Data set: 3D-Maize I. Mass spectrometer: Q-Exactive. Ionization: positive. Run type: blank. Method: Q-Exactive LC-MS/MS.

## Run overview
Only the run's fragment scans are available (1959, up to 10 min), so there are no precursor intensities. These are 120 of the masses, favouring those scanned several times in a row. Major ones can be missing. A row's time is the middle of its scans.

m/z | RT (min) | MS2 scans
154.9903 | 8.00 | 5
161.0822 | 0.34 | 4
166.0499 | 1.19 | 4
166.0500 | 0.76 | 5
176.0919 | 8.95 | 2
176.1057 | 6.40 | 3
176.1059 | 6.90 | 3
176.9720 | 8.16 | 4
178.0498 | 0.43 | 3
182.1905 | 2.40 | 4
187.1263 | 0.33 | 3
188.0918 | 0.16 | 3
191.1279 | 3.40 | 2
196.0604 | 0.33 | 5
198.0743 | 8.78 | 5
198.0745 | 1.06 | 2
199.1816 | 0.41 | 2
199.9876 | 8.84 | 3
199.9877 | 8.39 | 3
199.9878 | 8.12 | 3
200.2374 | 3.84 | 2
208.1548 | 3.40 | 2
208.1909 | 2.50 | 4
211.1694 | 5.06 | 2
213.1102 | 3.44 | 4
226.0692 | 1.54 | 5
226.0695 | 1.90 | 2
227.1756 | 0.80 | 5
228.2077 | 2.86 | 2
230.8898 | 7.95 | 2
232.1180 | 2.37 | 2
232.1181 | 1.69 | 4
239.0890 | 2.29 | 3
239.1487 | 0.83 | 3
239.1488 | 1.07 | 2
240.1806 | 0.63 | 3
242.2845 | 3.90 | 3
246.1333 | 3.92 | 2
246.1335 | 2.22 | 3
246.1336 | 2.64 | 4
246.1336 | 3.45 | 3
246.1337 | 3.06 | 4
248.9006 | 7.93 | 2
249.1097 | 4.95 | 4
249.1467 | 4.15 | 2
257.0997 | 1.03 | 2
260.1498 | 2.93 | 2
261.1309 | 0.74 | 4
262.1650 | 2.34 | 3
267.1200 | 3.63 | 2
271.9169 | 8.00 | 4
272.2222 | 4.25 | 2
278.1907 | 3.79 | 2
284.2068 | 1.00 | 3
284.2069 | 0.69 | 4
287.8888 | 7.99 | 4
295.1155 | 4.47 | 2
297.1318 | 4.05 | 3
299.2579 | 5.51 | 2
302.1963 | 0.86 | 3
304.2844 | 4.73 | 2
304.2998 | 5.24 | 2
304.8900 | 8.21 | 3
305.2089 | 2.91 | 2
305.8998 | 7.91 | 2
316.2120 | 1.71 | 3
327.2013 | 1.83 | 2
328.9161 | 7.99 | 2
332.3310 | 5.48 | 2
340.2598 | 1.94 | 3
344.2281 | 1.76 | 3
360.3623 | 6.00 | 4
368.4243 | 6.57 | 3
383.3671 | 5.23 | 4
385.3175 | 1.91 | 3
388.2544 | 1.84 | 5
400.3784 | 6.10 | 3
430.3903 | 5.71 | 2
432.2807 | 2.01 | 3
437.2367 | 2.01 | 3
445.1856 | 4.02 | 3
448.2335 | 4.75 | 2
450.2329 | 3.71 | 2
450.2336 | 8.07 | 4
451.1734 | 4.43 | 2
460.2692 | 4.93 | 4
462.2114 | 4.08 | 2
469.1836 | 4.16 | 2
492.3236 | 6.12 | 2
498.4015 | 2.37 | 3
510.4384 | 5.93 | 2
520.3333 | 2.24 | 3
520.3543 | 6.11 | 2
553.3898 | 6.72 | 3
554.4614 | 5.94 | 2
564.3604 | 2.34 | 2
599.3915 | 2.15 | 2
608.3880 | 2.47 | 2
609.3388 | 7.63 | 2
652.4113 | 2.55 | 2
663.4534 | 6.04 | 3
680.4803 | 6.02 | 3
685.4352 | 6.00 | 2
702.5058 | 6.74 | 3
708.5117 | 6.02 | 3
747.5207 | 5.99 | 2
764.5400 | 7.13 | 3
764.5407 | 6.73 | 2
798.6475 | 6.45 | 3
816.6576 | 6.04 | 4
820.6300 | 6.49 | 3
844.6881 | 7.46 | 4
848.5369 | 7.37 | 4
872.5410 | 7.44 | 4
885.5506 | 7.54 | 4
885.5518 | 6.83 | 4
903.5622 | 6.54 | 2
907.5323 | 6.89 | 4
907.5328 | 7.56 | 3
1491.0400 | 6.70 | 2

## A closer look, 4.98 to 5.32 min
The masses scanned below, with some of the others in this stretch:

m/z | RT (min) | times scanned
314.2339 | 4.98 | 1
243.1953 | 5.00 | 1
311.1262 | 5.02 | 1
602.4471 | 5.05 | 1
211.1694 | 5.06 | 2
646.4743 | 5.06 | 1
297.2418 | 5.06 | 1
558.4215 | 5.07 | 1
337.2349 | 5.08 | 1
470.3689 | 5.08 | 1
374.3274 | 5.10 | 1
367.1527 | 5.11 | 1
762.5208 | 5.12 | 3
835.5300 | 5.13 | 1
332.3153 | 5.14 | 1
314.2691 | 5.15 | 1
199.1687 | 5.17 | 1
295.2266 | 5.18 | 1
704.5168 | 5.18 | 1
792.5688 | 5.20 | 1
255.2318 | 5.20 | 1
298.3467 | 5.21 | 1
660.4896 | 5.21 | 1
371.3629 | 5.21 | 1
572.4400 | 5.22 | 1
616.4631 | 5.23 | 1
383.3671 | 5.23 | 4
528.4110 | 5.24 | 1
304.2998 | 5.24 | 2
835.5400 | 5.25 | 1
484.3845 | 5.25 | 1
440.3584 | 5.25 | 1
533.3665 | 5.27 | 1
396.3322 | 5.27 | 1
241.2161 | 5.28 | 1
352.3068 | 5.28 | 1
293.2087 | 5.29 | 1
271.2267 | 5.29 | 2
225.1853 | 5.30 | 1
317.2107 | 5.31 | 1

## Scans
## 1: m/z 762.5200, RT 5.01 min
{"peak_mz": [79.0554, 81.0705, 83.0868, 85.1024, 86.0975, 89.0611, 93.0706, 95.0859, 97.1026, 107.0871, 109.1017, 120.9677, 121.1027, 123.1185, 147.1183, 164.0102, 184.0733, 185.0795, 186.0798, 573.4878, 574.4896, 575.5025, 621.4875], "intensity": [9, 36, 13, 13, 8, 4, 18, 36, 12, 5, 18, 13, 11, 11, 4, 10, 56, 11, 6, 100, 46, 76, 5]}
By mass alone: 123.1185 C9H15+, 121.1027 C9H13+, 109.1017 C8H13+, 97.1026 C7H13+, 95.0859 C7H11+, 93.0706 C7H9+, 86.0975 C5H12N+, 85.1024 C6H13+, 83.0868 C6H11+, 81.0705 C6H9+, 79.0554 C6H7+. Formula: undetermined. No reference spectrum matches.

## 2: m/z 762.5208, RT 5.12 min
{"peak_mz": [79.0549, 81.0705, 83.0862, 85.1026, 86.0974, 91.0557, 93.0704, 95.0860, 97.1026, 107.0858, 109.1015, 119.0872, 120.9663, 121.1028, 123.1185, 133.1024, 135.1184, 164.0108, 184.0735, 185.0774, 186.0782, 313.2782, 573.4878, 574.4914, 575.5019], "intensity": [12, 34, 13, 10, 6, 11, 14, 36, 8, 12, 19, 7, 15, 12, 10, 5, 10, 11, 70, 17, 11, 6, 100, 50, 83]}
By mass alone: 135.1184 C10H15+, 133.1024 C10H13+, 123.1185 C9H15+, 121.1028 C9H13+, 119.0872 C9H11+, 109.1015 C8H13+, 107.0858 C8H11+, 97.1026 C7H13+, 95.0860 C7H11+, 93.0704 C7H9+, 91.0557 C7H7+, 86.0974 C5H12N+, 85.1026 C6H13+, 83.0862 C6H11+, 81.0705 C6H9+, 79.0549 C6H7+. Formula: undetermined. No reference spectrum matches.

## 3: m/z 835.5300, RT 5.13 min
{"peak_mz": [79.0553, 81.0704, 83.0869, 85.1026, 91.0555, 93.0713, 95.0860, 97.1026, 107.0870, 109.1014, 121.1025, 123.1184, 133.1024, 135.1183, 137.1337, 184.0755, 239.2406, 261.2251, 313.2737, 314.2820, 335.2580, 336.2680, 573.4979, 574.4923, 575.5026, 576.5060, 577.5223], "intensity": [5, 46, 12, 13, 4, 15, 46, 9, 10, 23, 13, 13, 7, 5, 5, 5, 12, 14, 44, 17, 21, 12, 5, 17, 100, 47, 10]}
Likely formula C43H79O13P ([M+H]+, ion C43H80O13P+). Likely class: Glycerophospholipids.
Peak formulas, by exact mass: 79.0553 = C6H7+; 81.0704 = C6H9+; 83.0869 = C6H11+; 85.1026 = C6H13+; 91.0555 = C7H7+; 93.0713 = C7H9+; 95.0860 = C7H11+; 97.1026 = C7H13+; 107.0870 = C8H11+; 109.1014 = C8H13+; 121.1025 = C9H13+; 123.1184 = C9H15+; 133.1024 = C10H13+; 135.1183 = C10H15+; 137.1337 = C10H17+; 313.2737 = C19H37O3+; 335.2580 = C21H35O3+; 577.5223 = C37H69O4+

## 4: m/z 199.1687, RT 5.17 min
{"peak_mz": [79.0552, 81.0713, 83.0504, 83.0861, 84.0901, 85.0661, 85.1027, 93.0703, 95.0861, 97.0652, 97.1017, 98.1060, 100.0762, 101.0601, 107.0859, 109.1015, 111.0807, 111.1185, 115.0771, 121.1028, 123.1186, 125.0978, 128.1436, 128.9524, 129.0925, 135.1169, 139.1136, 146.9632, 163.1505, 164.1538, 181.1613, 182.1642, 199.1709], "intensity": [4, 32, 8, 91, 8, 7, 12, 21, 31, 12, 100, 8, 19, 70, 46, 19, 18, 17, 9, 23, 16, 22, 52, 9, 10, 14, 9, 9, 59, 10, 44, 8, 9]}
Likely formula C12H22O2 ([M+H]+, ion C12H23O2+).
Peak formulas, by exact mass: 79.0552 = C6H7+; 81.0713 = C6H9+; 83.0504 = C5H7O+; 83.0861 = C6H11+; 85.0661 = C5H9O+; 85.1027 = C6H13+; 93.0703 = C7H9+; 95.0861 = C7H11+; 97.0652 = C6H9O+; 97.1017 = C7H13+; 101.0601 = C5H9O2+ loss of C7H14; 107.0859 = C8H11+; 109.1015 = C8H13+ loss of C4H10O2; 111.0807 = C7H11O+ loss of C5H12O; 111.1185 = C8H15+ loss of C4H8O2; 115.0771 = C6H11O2+ loss of C6H12; 121.1028 = C9H13+; 123.1186 = C9H15+ loss of C3H8O2; 125.0978 = C8H13O+ loss of C4H10O; 129.0925 = C7H13O2+ loss of C5H10; 135.1169 = C10H15+; 139.1136 = C9H15O+ loss of C3H8O; 199.1709 = C12H23O2+ precursor

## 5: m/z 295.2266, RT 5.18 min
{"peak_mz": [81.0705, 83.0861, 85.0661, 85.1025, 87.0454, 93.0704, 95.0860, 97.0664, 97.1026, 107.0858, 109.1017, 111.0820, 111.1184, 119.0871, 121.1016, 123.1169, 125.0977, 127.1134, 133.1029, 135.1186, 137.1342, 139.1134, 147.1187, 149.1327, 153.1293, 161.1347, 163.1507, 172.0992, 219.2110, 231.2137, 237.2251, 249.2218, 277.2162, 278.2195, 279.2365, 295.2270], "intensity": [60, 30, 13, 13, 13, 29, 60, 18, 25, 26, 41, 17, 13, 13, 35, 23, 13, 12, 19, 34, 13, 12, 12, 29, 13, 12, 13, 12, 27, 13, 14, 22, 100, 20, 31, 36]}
Composition C18H31O3+; not identified further.
Peak formulas, by exact mass: 81.0705 = C6H9+; 83.0861 = C6H11+; 85.0661 = C5H9O+; 85.1025 = C6H13+; 87.0454 = C4H7O2+; 93.0704 = C7H9+; 95.0860 = C7H11+; 97.0664 = C6H9O+; 97.1026 = C7H13+; 107.0858 = C8H11+; 109.1017 = C8H13+; 111.0820 = C7H11O+; 111.1184 = C8H15+; 119.0871 = C9H11+; 121.1016 = C9H13+; 123.1169 = C9H15+; 125.0977 = C8H13O+; 127.1134 = C8H15O+; 133.1029 = C10H13+; 135.1186 = C10H15+; 137.1342 = C10H17+; 139.1134 = C9H15O+; 147.1187 = C11H15+; 149.1327 = C11H17+; 153.1293 = C10H17O+; 219.2110 = C16H27+ loss of C2H4O3; 231.2137 = C17H27+ loss of CH2O2 + H2O; 249.2218 = C17H29O+ loss of CH2O2; 277.2162 = C18H29O2+ loss of H2O; 295.2270 = C18H31O3+ precursor

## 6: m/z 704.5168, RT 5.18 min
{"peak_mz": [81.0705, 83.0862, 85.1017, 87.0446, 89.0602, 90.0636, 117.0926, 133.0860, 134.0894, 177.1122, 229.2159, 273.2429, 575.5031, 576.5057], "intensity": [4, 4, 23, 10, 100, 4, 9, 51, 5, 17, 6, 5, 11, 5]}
[M+NH4]+ of C34H70O13; a weak lead is CCCCCCCCCCOCCOCCOCCOCCOCCOCCOCCOCCOCCOCCOCCOCCO or something close to it. Likely class: Organooxygen compounds.
Peak formulas, by exact mass: 81.0705 = C6H9+; 83.0862 = C6H11+; 85.1017 = C6H13+; 87.0446 = C4H7O2+; 89.0602 = C4H9O2+; 117.0926 = C6H13O2+; 133.0860 = C6H13O3+; 177.1122 = C8H17O4+; 229.2159 = C14H29O2+; 273.2429 = C16H33O3+

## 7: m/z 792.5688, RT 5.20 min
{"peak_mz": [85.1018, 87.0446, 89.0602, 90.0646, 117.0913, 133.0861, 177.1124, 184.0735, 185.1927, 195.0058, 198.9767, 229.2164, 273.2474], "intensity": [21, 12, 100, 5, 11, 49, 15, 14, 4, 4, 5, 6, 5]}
[M+NH4]+ of C38H78O15; a weak lead is CCCCCCCCCCOCCOCCOCCOCCOCCOCCOCCOCCOCCOCCOCCOCCOCCOCCO or something close to it. Likely class: Organooxygen compounds. This scan alone may not settle the call.
Peak formulas, by exact mass: 85.1018 = C6H13+; 87.0446 = C4H7O2+; 89.0602 = C4H9O2+; 117.0913 = C6H13O2+; 133.0861 = C6H13O3+; 177.1124 = C8H17O4+; 229.2164 = C14H29O2+

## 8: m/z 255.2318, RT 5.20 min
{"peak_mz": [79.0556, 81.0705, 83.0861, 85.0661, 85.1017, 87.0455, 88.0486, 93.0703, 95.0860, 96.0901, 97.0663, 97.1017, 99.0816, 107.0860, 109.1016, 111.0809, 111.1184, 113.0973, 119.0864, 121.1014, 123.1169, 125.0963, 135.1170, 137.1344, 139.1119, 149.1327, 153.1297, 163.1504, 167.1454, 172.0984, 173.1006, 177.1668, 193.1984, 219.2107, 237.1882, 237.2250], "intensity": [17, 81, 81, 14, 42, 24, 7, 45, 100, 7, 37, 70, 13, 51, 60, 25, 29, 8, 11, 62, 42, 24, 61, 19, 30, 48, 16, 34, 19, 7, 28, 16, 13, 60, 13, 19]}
Composition C16H31O2+; not identified further. Likely class: Fatty Acyls.
Peak formulas, by exact mass: 79.0556 = C6H7+; 81.0705 = C6H9+; 83.0861 = C6H11+; 85.0661 = C5H9O+; 85.1017 = C6H13+; 87.0455 = C4H7O2+; 93.0703 = C7H9+; 95.0860 = C7H11+; 97.0663 = C6H9O+; 97.1017 = C7H13+; 99.0816 = C6H11O+; 107.0860 = C8H11+; 109.1016 = C8H13+; 111.0809 = C7H11O+; 111.1184 = C8H15+; 113.0973 = C7H13O+; 119.0864 = C9H11+; 121.1014 = C9H13+; 123.1169 = C9H15+; 125.0963 = C8H13O+; 135.1170 = C10H15+; 137.1344 = C10H17+; 139.1119 = C9H15O+; 219.2107 = C16H27+ loss of 2 H2O

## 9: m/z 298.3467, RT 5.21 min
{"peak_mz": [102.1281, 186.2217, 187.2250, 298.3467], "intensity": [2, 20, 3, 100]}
Composition C20H44N+; not identified further. Likely class: Organonitrogen compounds.
Peak formulas, by exact mass: 102.1281 = C6H16N+; 186.2217 = C12H28N+; 298.3467 = C20H44N+ precursor

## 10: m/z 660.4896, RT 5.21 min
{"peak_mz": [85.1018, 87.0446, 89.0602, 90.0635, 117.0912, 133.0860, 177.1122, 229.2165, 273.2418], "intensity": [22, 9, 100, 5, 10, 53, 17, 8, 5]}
[M+NH4]+ of C32H66O12; a weak lead is CCCCCCCCCCOCCOCCOCCOCCOCCOCCOCCOCCOCCOCCOCCO or something close to it. Likely class: Organooxygen compounds.
Peak formulas, by exact mass: 85.1018 = C6H13+; 87.0446 = C4H7O2+; 89.0602 = C4H9O2+; 117.0912 = C6H13O2+; 133.0860 = C6H13O3+; 177.1122 = C8H17O4+; 229.2165 = C14H29O2+; 273.2418 = C16H33O3+

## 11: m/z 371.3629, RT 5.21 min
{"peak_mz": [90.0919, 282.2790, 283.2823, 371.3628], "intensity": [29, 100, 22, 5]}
Likely formula C22H47N2O2 ([M]+, ion C22H47N2O2+).
Peak formulas, by exact mass: 90.0919 = C4H12NO+; 282.2790 = C18H36NO+ loss of C4H11NO; 371.3628 = C22H47N2O2+ precursor
Candidates for C22H47N2O2 [M]+, with the chance of each: CCCCCCCCCCCCCCC(=O)NCCC[N+](C)(C)CCO (0.24); CCCCCCCCCCCCCCCC(=O)NCC[N+](C)(C)CCO (in silico) (0.15); not listed (0.61)

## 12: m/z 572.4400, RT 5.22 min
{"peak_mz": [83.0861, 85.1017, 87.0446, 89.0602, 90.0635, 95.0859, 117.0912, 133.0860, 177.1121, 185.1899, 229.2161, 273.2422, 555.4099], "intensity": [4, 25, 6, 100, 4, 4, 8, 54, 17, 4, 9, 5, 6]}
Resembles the [M+NH4]+ spectrum of Polidocanol (CCCCCCCCCCCCOCCOCCOCCOCCOCCOCCOCCOCCOCCO, m/z 600.4681); the precursor differs by -C2H4. (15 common, 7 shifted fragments) Formula C28H58O10, [M+NH4]+. Likely change: C2H4 fewer (chain two carbons shorter). Treat the relationship as a lead only.
Peak formulas, by exact mass: 83.0861 = C6H11+; 85.1017 = C6H13+; 87.0446 = C4H7O2+; 89.0602 = C4H9O2+; 117.0912 = C6H13O2+; 133.0860 = C6H13O3+; 177.1121 = C8H17O4+; 185.1899 = C12H25O+; 229.2161 = C14H29O2+; 273.2422 = C16H33O3+; 555.4099 = C28H59O10+ loss of NH3

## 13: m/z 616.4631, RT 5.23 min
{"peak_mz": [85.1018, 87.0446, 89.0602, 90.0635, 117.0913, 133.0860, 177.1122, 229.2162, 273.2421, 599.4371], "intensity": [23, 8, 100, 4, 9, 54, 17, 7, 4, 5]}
Level 3: related to the [M+NH4]+ ion of Polidocanol, CCCCCCCCCCCCOCCOCCOCCOCCOCCOCCOCCOCCOCCO, with +O (+15.9949 Da). (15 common, 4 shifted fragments) Ion C30H66NO11+, neutral C30H62O11. Reads as an extra oxygen (hydroxylated or oxidized form). The scaffold is a hypothesis.
Peak formulas, by exact mass: 85.1018 = C6H13+; 87.0446 = C4H7O2+; 89.0602 = C4H9O2+; 117.0913 = C6H13O2+; 133.0860 = C6H13O3+; 177.1122 = C8H17O4+; 229.2162 = C14H29O2+; 273.2421 = C16H33O3+; 599.4371 = C30H63O11+ loss of NH3

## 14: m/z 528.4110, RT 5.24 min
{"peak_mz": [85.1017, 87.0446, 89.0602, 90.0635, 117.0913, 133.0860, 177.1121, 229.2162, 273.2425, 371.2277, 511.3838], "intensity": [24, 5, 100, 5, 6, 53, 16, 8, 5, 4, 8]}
[M+NH4]+ of C26H54O9; a weak lead is CCCCCCCCCCOCCOCCOCCOCCOCCOCCOCCOCCO or something close to it. Likely class: Organooxygen compounds.
Peak formulas, by exact mass: 85.1017 = C6H13+; 87.0446 = C4H7O2+; 89.0602 = C4H9O2+; 117.0913 = C6H13O2+; 133.0860 = C6H13O3+; 177.1121 = C8H17O4+; 229.2162 = C14H29O2+; 273.2425 = C16H33O3+; 371.2277 = C16H35O9+; 511.3838 = C26H55O9+ loss of NH3

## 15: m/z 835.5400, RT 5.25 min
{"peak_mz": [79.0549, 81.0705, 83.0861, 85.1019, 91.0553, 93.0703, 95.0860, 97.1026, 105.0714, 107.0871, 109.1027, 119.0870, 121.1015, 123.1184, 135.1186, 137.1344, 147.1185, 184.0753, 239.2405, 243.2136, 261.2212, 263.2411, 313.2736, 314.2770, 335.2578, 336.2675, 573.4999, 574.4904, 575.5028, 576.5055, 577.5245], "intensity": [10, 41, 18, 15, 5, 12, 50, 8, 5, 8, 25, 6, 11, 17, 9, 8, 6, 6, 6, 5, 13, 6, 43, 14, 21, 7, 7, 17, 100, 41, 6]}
Likely formula C43H79O13P ([M+H]+, ion C43H80O13P+). Likely class: Glycerophospholipids.
Peak formulas, by exact mass: 79.0549 = C6H7+; 81.0705 = C6H9+; 83.0861 = C6H11+; 85.1019 = C6H13+; 91.0553 = C7H7+; 93.0703 = C7H9+; 95.0860 = C7H11+; 97.1026 = C7H13+; 105.0714 = C8H9+; 107.0871 = C8H11+; 109.1027 = C8H13+; 119.0870 = C9H11+; 121.1015 = C9H13+; 123.1184 = C9H15+; 135.1186 = C10H15+; 137.1344 = C10H17+; 147.1185 = C11H15+; 243.2136 = C18H27+; 261.2212 = C18H29O+; 313.2736 = C19H37O3+; 335.2578 = C21H35O3+; 573.4999 = C34H70O4P+; 575.5028 = C37H67O4+; 577.5245 = C37H69O4+

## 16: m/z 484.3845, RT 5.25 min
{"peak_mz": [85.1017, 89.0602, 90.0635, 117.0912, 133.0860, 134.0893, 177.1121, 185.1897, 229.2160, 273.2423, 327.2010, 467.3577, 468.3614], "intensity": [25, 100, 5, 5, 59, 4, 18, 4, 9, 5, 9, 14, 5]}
Likely formula C24H50O8 ([M+NH4]+, ion C24H54NO8+). Likely class: Organooxygen compounds.
Peak formulas, by exact mass: 85.1017 = C6H13+; 89.0602 = C4H9O2+; 117.0912 = C6H13O2+; 133.0860 = C6H13O3+; 177.1121 = C8H17O4+; 185.1897 = C12H25O+; 229.2160 = C14H29O2+; 327.2010 = C14H31O8+; 467.3577 = C24H51O8+ loss of NH3
Candidates for C24H50O8 [M+NH4]+, with the chance of each: CCCCCCCCCCOCCOCCOCCOCCOCCOCCOCCO (0.50); not listed (0.50)

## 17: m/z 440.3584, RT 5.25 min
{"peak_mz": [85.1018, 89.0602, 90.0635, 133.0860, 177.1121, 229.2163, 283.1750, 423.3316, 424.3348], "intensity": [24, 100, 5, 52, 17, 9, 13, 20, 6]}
Likely formula C22H46O7 ([M+NH4]+, ion C22H50NO7+). Likely class: Organooxygen compounds.
Peak formulas, by exact mass: 85.1018 = C6H13+; 89.0602 = C4H9O2+; 133.0860 = C6H13O3+; 177.1121 = C8H17O4+; 229.2163 = C14H29O2+; 283.1750 = C12H27O7+; 423.3316 = C22H47O7+ loss of NH3
Candidates for C22H46O7 [M+NH4]+, with the chance of each: CCCCCCCCCCOCCOCCOCCOCCOCCOCCO (0.45); CC(C)CCCCCCCOCCOCCOCCOCCOCCOCCO (0.06); not listed (0.49)

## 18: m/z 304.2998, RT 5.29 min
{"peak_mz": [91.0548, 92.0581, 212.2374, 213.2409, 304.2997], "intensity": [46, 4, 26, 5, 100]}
[M]+ of C21H38N: Benzododecinium, CCCCCCCCCCCC[N+](C)(C)Cc1ccccc1, or an isomer much like it. Likely class: Benzene and substituted derivatives.
Peak formulas, by exact mass: 91.0548 = C7H7+; 212.2374 = C14H30N+ loss of C7H8; 304.2997 = C21H38N+ precursor

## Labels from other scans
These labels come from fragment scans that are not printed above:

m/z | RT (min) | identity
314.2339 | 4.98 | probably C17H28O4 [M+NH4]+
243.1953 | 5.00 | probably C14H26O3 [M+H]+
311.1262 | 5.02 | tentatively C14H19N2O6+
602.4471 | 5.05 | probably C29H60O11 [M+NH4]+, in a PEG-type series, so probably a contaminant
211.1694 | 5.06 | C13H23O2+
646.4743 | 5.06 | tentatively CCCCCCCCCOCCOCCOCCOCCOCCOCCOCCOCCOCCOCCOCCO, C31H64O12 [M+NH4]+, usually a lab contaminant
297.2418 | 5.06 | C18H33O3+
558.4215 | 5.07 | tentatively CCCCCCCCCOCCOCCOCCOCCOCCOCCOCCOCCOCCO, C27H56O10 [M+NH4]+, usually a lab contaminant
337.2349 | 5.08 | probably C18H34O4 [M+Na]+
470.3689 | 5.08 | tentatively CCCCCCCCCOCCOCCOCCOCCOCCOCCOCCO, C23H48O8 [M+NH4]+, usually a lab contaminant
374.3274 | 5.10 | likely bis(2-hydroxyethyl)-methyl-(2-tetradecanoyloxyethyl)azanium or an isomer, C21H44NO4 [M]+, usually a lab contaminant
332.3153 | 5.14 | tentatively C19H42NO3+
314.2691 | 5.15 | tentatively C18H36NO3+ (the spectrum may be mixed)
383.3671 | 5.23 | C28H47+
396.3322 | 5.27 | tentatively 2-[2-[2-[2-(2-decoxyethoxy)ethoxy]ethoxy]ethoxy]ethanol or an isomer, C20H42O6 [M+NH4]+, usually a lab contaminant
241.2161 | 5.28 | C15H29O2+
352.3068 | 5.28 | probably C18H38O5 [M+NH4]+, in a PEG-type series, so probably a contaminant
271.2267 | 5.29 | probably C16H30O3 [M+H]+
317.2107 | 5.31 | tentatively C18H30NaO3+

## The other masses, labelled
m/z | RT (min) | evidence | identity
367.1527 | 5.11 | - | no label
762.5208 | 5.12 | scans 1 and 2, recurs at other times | no label (perhaps background, or a peak's tail)
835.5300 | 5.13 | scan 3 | probably C43H79O13P [M+H]+
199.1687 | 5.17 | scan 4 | probably C12H22O2 [M+H]+
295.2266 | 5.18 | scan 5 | C18H31O3+
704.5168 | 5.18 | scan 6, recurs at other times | tentatively CCCCCCCCCCOCCOCCOCCOCCOCCOCCOCCOCCOCCOCCOCCOCCO or an isomer, C34H70O13 [M+NH4]+, usually a lab contaminant (perhaps background, or a peak's tail)
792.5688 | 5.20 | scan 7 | tentatively CCCCCCCCCCOCCOCCOCCOCCOCCOCCOCCOCCOCCOCCOCCOCCOCCOCCO or an isomer, C38H78O15 [M+NH4]+, usually a lab contaminant
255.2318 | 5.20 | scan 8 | C16H31O2+
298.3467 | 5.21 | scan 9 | C20H44N+
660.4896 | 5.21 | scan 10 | tentatively CCCCCCCCCCOCCOCCOCCOCCOCCOCCOCCOCCOCCOCCOCCO or an isomer, C32H66O12 [M+NH4]+, usually a lab contaminant
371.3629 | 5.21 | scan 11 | probably C22H47N2O2 [M]+
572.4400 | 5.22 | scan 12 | probably C28H58O10 [M+NH4]+, in a PEG-type series, so probably a contaminant
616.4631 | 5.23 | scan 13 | probably C30H62O11 [M+NH4]+, in a PEG-type series, so probably a contaminant
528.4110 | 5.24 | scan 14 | tentatively CCCCCCCCCCOCCOCCOCCOCCOCCOCCOCCOCCO or an isomer, C26H54O9 [M+NH4]+, usually a lab contaminant
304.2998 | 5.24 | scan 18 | Benzododecinium or an isomer, C21H38N [M]+, usually a lab contaminant
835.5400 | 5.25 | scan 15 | probably C43H79O13P [M+H]+
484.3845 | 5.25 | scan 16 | probably C24H50O8 [M+NH4]+, in a PEG-type series, so probably a contaminant
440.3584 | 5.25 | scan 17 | probably C22H46O7 [M+NH4]+, in a PEG-type series, so probably a contaminant
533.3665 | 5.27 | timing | probably [M+Na]+ of the molecule that gives 528.4110 (tentatively CCCCCCCCCCOCCOCCOCCOCCOCCOCCOCCOCCO or an isomer), usually a lab contaminant
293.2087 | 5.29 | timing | probably [M+Na]+ of the molecule that gives 271.2267 (C16H30O3)
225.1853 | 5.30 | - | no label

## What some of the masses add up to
- At 5.24 min, 2 masses probably come from one molecule, tentatively CCCCCCCCCCOCCOCCOCCOCCOCCOCCOCCOCCO or an isomer (C26H54O9), usually a lab contaminant: 528.4110 [M+NH4]+ and 533.3665 [M+Na]+.
- At 5.29 min, 2 masses probably come from one molecule, C16H30O3: 271.2267 [M+H]+ and 293.2087 [M+Na]+.